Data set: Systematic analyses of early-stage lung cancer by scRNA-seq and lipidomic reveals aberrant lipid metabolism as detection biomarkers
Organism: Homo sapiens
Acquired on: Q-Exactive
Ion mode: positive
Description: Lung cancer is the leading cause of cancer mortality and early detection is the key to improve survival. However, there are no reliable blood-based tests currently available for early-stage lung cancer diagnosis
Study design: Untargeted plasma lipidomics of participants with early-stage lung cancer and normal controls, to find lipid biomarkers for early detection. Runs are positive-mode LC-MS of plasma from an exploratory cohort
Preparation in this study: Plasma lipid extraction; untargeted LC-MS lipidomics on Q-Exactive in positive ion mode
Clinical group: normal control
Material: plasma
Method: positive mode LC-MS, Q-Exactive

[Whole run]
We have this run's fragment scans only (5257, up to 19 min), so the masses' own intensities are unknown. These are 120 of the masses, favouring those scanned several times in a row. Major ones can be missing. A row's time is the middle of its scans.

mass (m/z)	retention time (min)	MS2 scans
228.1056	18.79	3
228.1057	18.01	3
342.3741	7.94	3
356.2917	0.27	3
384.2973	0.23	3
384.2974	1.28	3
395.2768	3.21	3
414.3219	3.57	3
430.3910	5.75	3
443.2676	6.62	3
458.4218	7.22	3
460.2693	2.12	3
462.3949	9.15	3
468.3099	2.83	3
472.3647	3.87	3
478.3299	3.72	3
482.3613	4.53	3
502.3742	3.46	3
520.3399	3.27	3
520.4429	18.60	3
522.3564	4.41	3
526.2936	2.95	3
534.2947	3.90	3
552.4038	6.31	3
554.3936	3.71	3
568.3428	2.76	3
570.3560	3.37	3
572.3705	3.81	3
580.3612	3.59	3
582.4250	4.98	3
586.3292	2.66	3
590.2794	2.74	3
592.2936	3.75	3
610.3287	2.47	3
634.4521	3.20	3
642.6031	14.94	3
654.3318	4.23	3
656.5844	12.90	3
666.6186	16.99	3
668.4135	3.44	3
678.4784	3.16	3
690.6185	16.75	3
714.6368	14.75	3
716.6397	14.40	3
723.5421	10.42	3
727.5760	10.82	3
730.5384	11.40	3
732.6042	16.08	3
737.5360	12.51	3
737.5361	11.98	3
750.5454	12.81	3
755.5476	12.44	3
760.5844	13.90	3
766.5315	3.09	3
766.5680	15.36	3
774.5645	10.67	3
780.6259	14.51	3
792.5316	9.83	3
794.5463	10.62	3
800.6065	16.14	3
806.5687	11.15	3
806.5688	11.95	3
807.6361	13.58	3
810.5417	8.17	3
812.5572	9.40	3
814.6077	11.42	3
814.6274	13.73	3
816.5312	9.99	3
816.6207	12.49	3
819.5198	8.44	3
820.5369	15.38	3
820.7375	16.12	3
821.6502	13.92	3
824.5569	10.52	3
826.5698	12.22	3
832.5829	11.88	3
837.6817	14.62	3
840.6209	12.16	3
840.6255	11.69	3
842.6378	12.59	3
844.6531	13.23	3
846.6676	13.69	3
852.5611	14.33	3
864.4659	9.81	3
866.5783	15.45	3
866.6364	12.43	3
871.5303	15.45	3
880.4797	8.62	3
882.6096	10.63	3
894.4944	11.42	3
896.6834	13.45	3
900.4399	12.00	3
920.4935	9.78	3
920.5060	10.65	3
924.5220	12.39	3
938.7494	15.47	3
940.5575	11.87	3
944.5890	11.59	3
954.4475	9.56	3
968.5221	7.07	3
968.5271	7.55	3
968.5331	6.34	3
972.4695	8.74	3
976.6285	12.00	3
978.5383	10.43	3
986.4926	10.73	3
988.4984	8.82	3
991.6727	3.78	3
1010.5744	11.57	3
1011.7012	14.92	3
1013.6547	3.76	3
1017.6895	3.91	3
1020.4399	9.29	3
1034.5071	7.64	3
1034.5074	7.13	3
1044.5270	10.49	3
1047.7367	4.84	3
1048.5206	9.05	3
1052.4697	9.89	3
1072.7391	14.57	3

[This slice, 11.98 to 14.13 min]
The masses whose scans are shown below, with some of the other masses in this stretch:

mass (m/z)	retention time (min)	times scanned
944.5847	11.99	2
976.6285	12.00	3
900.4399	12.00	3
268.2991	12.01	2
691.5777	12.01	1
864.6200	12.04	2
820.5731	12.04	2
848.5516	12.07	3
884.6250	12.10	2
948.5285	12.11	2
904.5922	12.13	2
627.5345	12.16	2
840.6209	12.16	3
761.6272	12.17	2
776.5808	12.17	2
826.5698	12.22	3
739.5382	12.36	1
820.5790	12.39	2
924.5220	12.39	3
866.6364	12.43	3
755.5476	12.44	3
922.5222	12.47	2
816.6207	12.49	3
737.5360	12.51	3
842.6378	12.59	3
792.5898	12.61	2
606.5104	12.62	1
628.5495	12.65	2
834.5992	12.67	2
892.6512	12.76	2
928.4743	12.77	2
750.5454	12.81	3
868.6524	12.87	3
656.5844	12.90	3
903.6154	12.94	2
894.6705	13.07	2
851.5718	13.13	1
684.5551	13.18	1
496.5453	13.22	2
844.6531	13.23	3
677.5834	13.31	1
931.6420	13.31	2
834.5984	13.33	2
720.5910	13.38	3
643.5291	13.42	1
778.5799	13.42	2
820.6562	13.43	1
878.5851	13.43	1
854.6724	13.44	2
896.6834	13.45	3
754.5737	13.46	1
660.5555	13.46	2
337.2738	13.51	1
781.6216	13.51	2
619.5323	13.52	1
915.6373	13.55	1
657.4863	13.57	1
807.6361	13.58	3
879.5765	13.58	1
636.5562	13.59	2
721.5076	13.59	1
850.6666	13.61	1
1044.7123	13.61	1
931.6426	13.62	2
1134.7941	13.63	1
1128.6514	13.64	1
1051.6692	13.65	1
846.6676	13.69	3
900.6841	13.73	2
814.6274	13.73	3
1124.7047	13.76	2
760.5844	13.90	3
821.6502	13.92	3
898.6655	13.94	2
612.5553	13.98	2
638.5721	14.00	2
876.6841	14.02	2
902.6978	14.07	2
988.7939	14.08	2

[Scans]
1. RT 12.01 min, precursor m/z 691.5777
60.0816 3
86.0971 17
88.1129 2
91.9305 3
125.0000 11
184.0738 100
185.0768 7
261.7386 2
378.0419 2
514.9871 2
[M+H]+ of SM 33:0;O2, C38H79N2O6P (rule-based lipid annotation).
Peaks: 86.0971: C5H12N+

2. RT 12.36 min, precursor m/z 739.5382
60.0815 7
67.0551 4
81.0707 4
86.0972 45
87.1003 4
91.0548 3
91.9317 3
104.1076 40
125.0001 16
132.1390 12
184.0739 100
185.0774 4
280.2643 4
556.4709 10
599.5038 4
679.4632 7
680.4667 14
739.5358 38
Best ion formula, uncertain: C41H76N2O7P+. This ion alone may not settle the call. Estimated probability 0.80.
Peaks: 60.0815: C3H10N+ | 81.0707: C6H9+ | 86.0972: C5H12N+ | 104.1076: C5H14NO+ | 132.1390: C7H18NO+ | 280.2643: C18H34NO+ | 680.4667: C38H67NO7P+ | 739.5358: precursor

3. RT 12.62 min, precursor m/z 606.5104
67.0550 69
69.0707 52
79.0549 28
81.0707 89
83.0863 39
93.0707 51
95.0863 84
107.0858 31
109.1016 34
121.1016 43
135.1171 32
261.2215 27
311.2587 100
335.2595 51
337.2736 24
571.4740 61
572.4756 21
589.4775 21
Ion formula C37H68NO5+; adduct and structure open. Estimated probability 1.00. Class: Glycerolipids.
Peaks: 67.0550: C5H7+ | 69.0707: C5H9+ | 79.0549: C6H7+ | 81.0707: C6H9+ | 83.0863: C6H11+ | 93.0707: C7H9+ | 95.0863: C7H11+ | 107.0858: C8H11+ | 109.1016: C8H13+ | 121.1016: C9H13+ | 135.1171: C10H15+ | 261.2215: C18H29O+ | 311.2587: C19H35O3+ | 335.2595: C21H35O3+ | 337.2736: C21H37O3+ | 571.4740: C37H63O4+

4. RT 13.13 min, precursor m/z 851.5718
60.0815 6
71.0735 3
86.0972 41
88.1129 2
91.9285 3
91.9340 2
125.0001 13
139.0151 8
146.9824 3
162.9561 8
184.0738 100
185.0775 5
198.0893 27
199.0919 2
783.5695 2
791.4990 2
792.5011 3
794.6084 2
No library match. No confident formula. Low-mass fragments fit 86.0972 C5H12N+, 60.0815 C3H10N+.

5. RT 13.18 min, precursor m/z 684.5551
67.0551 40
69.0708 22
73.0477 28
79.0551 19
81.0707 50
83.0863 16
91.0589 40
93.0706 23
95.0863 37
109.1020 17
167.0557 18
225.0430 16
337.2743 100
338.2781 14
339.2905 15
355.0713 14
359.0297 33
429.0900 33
[M+NH4]+ of DG 18:2_22:5, C43H70O5 (rule-based lipid annotation).
Peaks: 67.0551: C5H7+ | 69.0708: C5H9+ | 79.0551: C6H7+ | 81.0707: C6H9+ | 83.0863: C6H11+ | 93.0706: C7H9+ | 95.0863: C7H11+ | 109.1020: C8H13+ | 337.2743: C21H37O3+ | 339.2905: C21H39O3+

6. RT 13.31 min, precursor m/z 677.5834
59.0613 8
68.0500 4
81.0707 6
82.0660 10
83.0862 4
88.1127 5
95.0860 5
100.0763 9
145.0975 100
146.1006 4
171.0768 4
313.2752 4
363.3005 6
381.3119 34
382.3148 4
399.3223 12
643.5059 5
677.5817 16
Ion formula C41H77N2O5+; adduct and structure open. This ion alone may not settle the call. Estimated probability 0.93.
Peaks: 59.0613: C2H7N2+ | 81.0707: C6H9+ | 82.0660: C5H8N+ | 83.0862: C6H11+ | 88.1127: C5H14N+ | 95.0860: C7H11+ | 100.0763: C5H10NO+ | 145.0975: C6H13N2O2+ | 171.0768: C7H11N2O3+ | 313.2752: C19H37O3+ | 381.3119: C22H41N2O3+ | 399.3223: C22H43N2O4+ | 677.5817: precursor

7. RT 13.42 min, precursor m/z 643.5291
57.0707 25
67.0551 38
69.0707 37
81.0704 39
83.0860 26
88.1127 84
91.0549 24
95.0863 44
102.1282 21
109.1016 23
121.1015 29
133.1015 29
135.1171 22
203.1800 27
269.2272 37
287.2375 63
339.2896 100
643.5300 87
Likely formula C41H70O5 ([M+H]+, ion C41H71O5+). Estimated probability 0.74.
Peaks: 57.0707: C4H9+ | 67.0551: C5H7+ | 69.0707: C5H9+ | 81.0704: C6H9+ | 83.0860: C6H11+ | 91.0549: C7H7+ | 95.0863: C7H11+ | 109.1016: C8H13+ | 121.1015: C9H13+ | 133.1015: C10H13+ | 135.1171: C10H15+ | 203.1800: C15H23+ | 269.2272: C20H29+ | 287.2375: C20H31O+ | 339.2896: C21H39O3+ | 643.5300: precursor

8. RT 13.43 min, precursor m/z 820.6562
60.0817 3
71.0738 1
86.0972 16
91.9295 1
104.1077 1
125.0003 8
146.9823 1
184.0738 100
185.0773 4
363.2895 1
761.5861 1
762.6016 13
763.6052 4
Ion formula C47H92NNaO6P+; adduct and structure open. This ion alone may not settle the call. Estimated probability 0.91.
Peaks: 86.0972: C5H12N+

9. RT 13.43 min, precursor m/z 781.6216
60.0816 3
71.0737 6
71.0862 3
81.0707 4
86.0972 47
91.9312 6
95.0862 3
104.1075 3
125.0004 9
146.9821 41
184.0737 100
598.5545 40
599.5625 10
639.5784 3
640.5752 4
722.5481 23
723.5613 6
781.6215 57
Best ion formula, uncertain: C43H87N2NaO6P+. Estimated probability 0.75.
Peaks: 81.0707: C6H9+ | 86.0972: C5H12N+ | 722.5481: C40H78NNaO6P+ | 781.6215: precursor

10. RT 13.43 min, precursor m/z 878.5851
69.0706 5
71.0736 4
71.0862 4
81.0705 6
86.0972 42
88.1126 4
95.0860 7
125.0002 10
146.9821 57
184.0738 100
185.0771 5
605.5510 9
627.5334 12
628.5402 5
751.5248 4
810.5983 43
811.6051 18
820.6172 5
Best ion formula, uncertain: C47H86NNaO10P+. This ion alone may not settle the call. Estimated probability 0.80.
Peaks: 69.0706: C5H9+ | 71.0862: C5H11+ | 81.0705: C6H9+ | 86.0972: C5H12N+ | 88.1126: C5H14N+ | 95.0860: C7H11+ | 146.9821: C2H5NaO4P+ | 628.5402: C35H76NNaO4P+

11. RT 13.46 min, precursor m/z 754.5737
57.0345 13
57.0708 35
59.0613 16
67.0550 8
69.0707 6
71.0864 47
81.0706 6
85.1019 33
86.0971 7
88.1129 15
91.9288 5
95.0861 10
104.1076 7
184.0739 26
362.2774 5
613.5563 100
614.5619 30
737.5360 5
Best ion formula, uncertain: C43H81NO7P+. Estimated probability 0.88. Class: Glycerophospholipids.
Peaks: 57.0345: C3H5O+ | 57.0708: C4H9+ | 67.0550: C5H7+ | 69.0707: C5H9+ | 71.0864: C5H11+ | 81.0706: C6H9+ | 85.1019: C6H13+ | 86.0971: C5H12N+ | 88.1129: C5H14N+ | 95.0861: C7H11+ | 104.1076: C5H14NO+ | 613.5563: C41H73O3+

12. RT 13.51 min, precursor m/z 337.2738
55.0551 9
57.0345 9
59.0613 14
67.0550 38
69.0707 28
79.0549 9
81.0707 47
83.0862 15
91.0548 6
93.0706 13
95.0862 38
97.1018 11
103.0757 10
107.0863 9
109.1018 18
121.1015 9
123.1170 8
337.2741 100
A weak lead: MG 18:2, C21H38O4, [M+H-H2O]+. Estimated probability 0.70.
Peaks: 55.0551: C4H7+ | 57.0345: C3H5O+ | 67.0550: C5H7+ | 69.0707: C5H9+ | 79.0549: C6H7+ | 81.0707: C6H9+ | 83.0862: C6H11+ | 91.0548: C7H7+ | 93.0706: C7H9+ | 95.0862: C7H11+ | 97.1018: C7H13+ | 103.0757: C5H11O2+ | 107.0863: C8H11+ | 109.1018: C8H13+ | 121.1015: C9H13+ | 123.1170: C9H15+ | 337.2741: precursor

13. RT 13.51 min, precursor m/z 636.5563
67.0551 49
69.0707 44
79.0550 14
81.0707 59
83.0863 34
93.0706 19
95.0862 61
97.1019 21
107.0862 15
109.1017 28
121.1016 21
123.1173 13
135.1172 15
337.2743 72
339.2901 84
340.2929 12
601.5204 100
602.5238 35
The fragments point to diacylglycerol: DG 18:1_18:2, C39H70O5, [M+NH4]+. Chain lengths come from the fragments; sn-positions and double-bond positions are open.
Peaks: 67.0551: C5H7+ | 69.0707: C5H9+ | 79.0550: C6H7+ | 81.0707: C6H9+ | 83.0863: C6H11+ | 93.0706: C7H9+ | 95.0862: C7H11+ | 97.1019: C7H13+ | 107.0862: C8H11+ | 109.1017: C8H13+ | 121.1016: C9H13+ | 123.1173: C9H15+ | 135.1172: C10H15+ | 337.2743: C21H37O3+ | 339.2901: C21H39O3+ | 601.5204: C39H69O4+

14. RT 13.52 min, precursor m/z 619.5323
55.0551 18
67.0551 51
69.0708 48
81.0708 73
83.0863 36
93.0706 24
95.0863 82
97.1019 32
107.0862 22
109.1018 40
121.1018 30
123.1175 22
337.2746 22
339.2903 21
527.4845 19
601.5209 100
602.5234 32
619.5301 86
Comes out with scan 13, and the two masses fit one molecule, C39H70O5, as [M+NH4]+ there and [M+H]+ here. So this ion is probably C39H71O5+.
Peaks: 55.0551: C4H7+ | 67.0551: C5H7+ | 69.0708: C5H9+ | 81.0708: C6H9+ | 83.0863: C6H11+ | 93.0706: C7H9+ | 95.0863: C7H11+ | 97.1019: C7H13+ | 107.0862: C8H11+ | 109.1018: C8H13+ | 121.1018: C9H13+ | 123.1175: C9H15+ | 337.2746: C21H37O3+ | 339.2903: C21H39O3+ | 527.4845: C36H63O2+ | 601.5209: C39H69O4+ | 619.5301: precursor

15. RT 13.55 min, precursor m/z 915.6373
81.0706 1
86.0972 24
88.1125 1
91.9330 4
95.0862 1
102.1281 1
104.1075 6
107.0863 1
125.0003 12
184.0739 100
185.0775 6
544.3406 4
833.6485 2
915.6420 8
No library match. No confident formula. Low-mass fragments fit 104.1075 C5H14NO+, 86.0972 C5H12N+.

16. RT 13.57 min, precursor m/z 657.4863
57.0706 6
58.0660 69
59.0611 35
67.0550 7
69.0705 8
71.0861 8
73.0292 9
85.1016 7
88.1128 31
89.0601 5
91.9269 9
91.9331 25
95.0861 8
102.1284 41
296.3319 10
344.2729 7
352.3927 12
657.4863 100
Comes out with scan 13, and the two masses fit one molecule, C39H70O5, as [M+NH4]+ there and [M+K]+ here. So this ion is probably C39H70KO5+.

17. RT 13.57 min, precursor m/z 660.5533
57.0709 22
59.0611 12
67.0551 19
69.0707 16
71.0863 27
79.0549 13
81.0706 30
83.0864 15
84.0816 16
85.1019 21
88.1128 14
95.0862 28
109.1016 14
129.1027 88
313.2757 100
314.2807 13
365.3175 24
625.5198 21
Appears at about the same time as scan 7, and the two masses fit one molecule, C41H70O5, as [M+H]+ there and [M+NH4]+ here. So this ion is probably C41H74NO5+.
Peaks: 57.0709: C4H9+ | 67.0551: C5H7+ | 69.0707: C5H9+ | 71.0863: C5H11+ | 79.0549: C6H7+ | 81.0706: C6H9+ | 83.0864: C6H11+ | 85.1019: C6H13+ | 95.0862: C7H11+ | 109.1016: C8H13+ | 313.2757: C19H37O3+ | 625.5198: C41H69O4+

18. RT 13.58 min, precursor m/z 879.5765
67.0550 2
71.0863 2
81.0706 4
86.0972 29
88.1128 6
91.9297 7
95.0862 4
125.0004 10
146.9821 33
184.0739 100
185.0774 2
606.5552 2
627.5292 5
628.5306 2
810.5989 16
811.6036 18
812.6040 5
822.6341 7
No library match. No confident formula. Low-mass fragments fit 88.1128 C5H14N+, 86.0972 C5H12N+.

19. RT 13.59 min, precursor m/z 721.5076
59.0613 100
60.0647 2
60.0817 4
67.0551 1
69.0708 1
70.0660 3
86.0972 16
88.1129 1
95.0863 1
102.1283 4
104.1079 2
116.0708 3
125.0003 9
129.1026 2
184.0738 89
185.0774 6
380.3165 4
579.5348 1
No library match. No confident formula. Low-mass fragments fit 86.0972 C5H12N+, 59.0613 C2H7N2+.

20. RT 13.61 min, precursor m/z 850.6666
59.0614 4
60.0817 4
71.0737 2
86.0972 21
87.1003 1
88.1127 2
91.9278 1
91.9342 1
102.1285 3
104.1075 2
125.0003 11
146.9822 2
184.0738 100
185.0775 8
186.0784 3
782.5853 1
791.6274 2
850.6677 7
Probably PC O-42:5, C50H92NO7P, as [M+H]+. Estimated probability 0.89.
Peaks: 86.0972: C5H12N+ | 125.0003: C2H6O4P+ | 850.6677: precursor

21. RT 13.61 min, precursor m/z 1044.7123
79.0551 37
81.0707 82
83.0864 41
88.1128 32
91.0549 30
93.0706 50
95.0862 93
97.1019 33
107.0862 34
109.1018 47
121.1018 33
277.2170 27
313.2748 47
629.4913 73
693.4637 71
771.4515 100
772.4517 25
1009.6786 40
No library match. No confident formula. Precursor loses H2O + NH3 to 1009.6786. Low-mass fragments fit 121.1018 C9H13+, 109.1018 C8H13+, 107.0862 C8H11+, 97.1019 C7H13+, 95.0862 C7H11+, 93.0706 C7H9+, 91.0549 C7H7+, 88.1128 C5H14N+, 83.0864 C6H11+, 81.0707 C6H9+, 79.0551 C6H7+. Commonly read as 91.0549 (benzyl or tropylium), though other structures fit.

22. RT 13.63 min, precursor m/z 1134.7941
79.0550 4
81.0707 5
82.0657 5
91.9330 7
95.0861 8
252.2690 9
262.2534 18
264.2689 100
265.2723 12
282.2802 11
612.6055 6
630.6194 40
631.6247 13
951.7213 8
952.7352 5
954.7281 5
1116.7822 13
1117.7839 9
Likely formula C60H111NO18 ([M+H]+, ion C60H112NO18+). Estimated probability 0.92. Class: Sphingolipids. This scan alone may not settle the call.
Chance of each structure for C60H111NO18 [M+H]+: 29% CCCCCCCCC=CCCCCCCCCCCCCCC(=O)NC(COC1OC(CO)C(OC2OC(CO)C(OC3OC(CO)C(O)C(O)C3O)C(O)C2O)C(O)C1O)C(O)C=CCCCCCCCCCCCCC | 11% iGb3Cer d18:1/24:1, CCCCCCCCC=CCCCCCCCCCCCCCC(=O)NC(COC1OC(CO)C(OC2OC(CO)C(O)C(OC3OC(CO)C(O)C(O)C3O)C2O)C(O)C1O)C(O)C=CCCCCCCCCCCCCC | 60% something else
Peaks: 79.0550: C6H7+ | 81.0707: C6H9+ | 82.0657: C5H8N+ | 95.0861: C7H11+ | 252.2690: C17H34N+ | 262.2534: C18H32N+ | 264.2689: C18H34N+ | 282.2802: C18H36NO+ | 630.6194: C42H80NO2+ | 951.7213: C55H99O12+ | 954.7281: C54H100NO12+ | 1116.7822: C60H110NO17+

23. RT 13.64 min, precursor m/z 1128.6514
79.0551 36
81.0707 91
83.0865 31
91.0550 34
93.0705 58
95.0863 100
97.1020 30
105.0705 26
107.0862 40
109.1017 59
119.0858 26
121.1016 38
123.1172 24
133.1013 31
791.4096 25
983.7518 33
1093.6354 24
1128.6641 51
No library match. No confident formula. Low-mass fragments fit 109.1017 C8H13+, 107.0862 C8H11+, 105.0705 C8H9+, 97.1020 C7H13+, 95.0863 C7H11+, 93.0705 C7H9+, 91.0550 C7H7+, 83.0865 C6H11+, 81.0707 C6H9+, 79.0551 C6H7+. Commonly read as 91.0550 (benzyl or tropylium), though other structures fit.

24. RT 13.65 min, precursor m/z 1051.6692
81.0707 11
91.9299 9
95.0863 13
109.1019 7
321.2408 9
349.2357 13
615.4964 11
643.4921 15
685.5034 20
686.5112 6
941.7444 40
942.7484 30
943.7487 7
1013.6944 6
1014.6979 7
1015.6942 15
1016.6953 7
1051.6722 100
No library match. No confident formula. Precursor loses HCl to 1015.6942. Low-mass fragments fit 109.1019 C8H13+, 95.0863 C7H11+, 81.0707 C6H9+.

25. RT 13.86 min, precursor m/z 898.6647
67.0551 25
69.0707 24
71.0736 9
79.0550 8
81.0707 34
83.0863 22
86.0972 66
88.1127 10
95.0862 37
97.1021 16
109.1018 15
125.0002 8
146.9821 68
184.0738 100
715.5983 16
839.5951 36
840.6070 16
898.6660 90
Ion formula C52H94NNaO7P+; adduct and structure open. Estimated probability 0.92. Class: Glycerophospholipids. This ion alone may not settle the call.
Peaks: 67.0551: C5H7+ | 69.0707: C5H9+ | 79.0550: C6H7+ | 81.0707: C6H9+ | 83.0863: C6H11+ | 86.0972: C5H12N+ | 88.1127: C5H14N+ | 95.0862: C7H11+ | 97.1021: C7H13+ | 109.1018: C8H13+ | 146.9821: C2H5NaO4P+ | 839.5951: C49H85NaO7P+ | 898.6660: precursor

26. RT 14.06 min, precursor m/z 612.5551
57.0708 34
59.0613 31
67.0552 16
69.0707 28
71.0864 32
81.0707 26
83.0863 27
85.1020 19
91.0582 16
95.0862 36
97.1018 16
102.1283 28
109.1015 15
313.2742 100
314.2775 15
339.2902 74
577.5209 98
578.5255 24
Ion formula C37H74NO5+; adduct and structure open. Estimated probability 1.00. Class: Glycerolipids.
Peaks: 57.0708: C4H9+ | 67.0552: C5H7+ | 69.0707: C5H9+ | 71.0864: C5H11+ | 81.0707: C6H9+ | 83.0863: C6H11+ | 85.1020: C6H13+ | 95.0862: C7H11+ | 97.1018: C7H13+ | 109.1015: C8H13+ | 313.2742: C19H37O3+ | 339.2902: C21H39O3+ | 577.5209: C37H69O4+

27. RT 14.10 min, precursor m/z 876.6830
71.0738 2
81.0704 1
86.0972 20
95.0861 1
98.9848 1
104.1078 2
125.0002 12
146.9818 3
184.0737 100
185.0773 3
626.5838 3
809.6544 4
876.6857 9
[M+H]+ of PC O-44:6, C52H94NO7P. Estimated probability 0.98.
Peaks: 86.0972: C5H12N+ | 125.0002: C2H6O4P+ | 876.6857: precursor

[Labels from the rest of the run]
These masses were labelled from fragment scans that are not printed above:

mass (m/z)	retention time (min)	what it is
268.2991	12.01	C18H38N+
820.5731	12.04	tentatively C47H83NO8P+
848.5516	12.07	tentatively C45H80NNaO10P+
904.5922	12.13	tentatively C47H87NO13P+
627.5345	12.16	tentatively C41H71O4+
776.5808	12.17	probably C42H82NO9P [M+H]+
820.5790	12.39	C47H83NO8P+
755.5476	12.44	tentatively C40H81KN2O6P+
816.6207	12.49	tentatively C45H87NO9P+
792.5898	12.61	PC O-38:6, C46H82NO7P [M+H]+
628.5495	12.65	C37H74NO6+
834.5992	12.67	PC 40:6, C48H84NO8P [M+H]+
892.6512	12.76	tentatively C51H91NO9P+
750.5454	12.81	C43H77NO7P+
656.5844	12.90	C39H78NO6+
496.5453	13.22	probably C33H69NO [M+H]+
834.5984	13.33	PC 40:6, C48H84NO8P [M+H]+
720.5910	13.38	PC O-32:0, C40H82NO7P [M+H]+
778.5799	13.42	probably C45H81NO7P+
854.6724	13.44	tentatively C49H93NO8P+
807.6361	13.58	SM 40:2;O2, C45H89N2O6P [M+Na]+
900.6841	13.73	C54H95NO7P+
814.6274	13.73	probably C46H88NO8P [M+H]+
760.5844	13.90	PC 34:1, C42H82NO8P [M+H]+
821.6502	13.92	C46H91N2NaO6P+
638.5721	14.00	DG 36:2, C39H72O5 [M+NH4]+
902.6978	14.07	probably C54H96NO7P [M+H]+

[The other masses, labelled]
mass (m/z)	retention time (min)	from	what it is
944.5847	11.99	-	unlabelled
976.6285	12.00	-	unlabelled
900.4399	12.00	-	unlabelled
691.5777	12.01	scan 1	SM 33:0;O2, C38H79N2O6P [M+H]+
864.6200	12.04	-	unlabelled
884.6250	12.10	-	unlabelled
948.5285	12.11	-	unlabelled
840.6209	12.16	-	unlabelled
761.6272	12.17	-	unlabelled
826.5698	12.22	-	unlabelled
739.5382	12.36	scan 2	tentatively C41H76N2O7P+
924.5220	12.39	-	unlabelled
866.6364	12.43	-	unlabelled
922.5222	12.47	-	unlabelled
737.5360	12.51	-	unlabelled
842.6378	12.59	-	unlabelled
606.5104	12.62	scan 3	C37H68NO5+
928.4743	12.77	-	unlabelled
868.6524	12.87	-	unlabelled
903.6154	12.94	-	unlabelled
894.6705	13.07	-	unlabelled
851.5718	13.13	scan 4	unlabelled
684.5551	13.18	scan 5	DG 18:2_22:5, C43H70O5 [M+NH4]+
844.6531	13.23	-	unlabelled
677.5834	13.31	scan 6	probably C41H77N2O5+
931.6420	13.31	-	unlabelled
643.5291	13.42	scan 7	probably C41H70O5 [M+H]+
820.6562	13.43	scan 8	probably C47H92NNaO6P+
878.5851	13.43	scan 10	tentatively C47H86NNaO10P+
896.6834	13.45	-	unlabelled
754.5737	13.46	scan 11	tentatively C43H81NO7P+
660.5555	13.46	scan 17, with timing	probably [M+NH4]+ of the molecule that gives 643.5291 (C41H70O5)
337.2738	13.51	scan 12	tentatively MG 18:2, C21H38O4 [M+H-H2O]+
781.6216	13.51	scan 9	tentatively C43H87N2NaO6P+
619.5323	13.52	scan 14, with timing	probably [M+H]+ of the molecule that gives 636.5562 (DG 18:1_18:2)
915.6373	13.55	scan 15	unlabelled
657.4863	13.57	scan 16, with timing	probably [M+K]+ of the molecule that gives 636.5562 (DG 18:1_18:2)
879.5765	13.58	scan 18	unlabelled
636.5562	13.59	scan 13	DG 18:1_18:2, C39H70O5 [M+NH4]+
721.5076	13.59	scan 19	unlabelled
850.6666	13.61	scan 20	likely PC O-42:5, C50H92NO7P [M+H]+
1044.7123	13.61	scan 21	unlabelled
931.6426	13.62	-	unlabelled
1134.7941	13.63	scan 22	probably C60H111NO18 [M+H]+
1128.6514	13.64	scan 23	unlabelled
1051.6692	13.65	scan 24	unlabelled
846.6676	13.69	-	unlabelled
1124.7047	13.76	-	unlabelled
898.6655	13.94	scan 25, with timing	probably [M+Na]+ of the molecule that gives 876.6841 (PC O-44:6)
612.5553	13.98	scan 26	C37H74NO5+
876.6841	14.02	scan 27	PC O-44:6, C52H94NO7P [M+H]+
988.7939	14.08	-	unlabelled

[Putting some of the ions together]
- At 13.42 min, 2 masses probably come from one molecule, C41H70O5: 643.5291 [M+H]+ and 660.5555 [M+NH4]+.
- At 13.59 min, 3 masses probably come from one molecule, DG 18:1_18:2 (C39H70O5): 636.5562 [M+NH4]+, 619.5323 [M+H]+ and 657.4863 [M+K]+.
- At 14.02 min, 2 masses probably come from one molecule, PC O-44:6 (C52H94NO7P): 876.6841 [M+H]+ and 898.6655 [M+Na]+.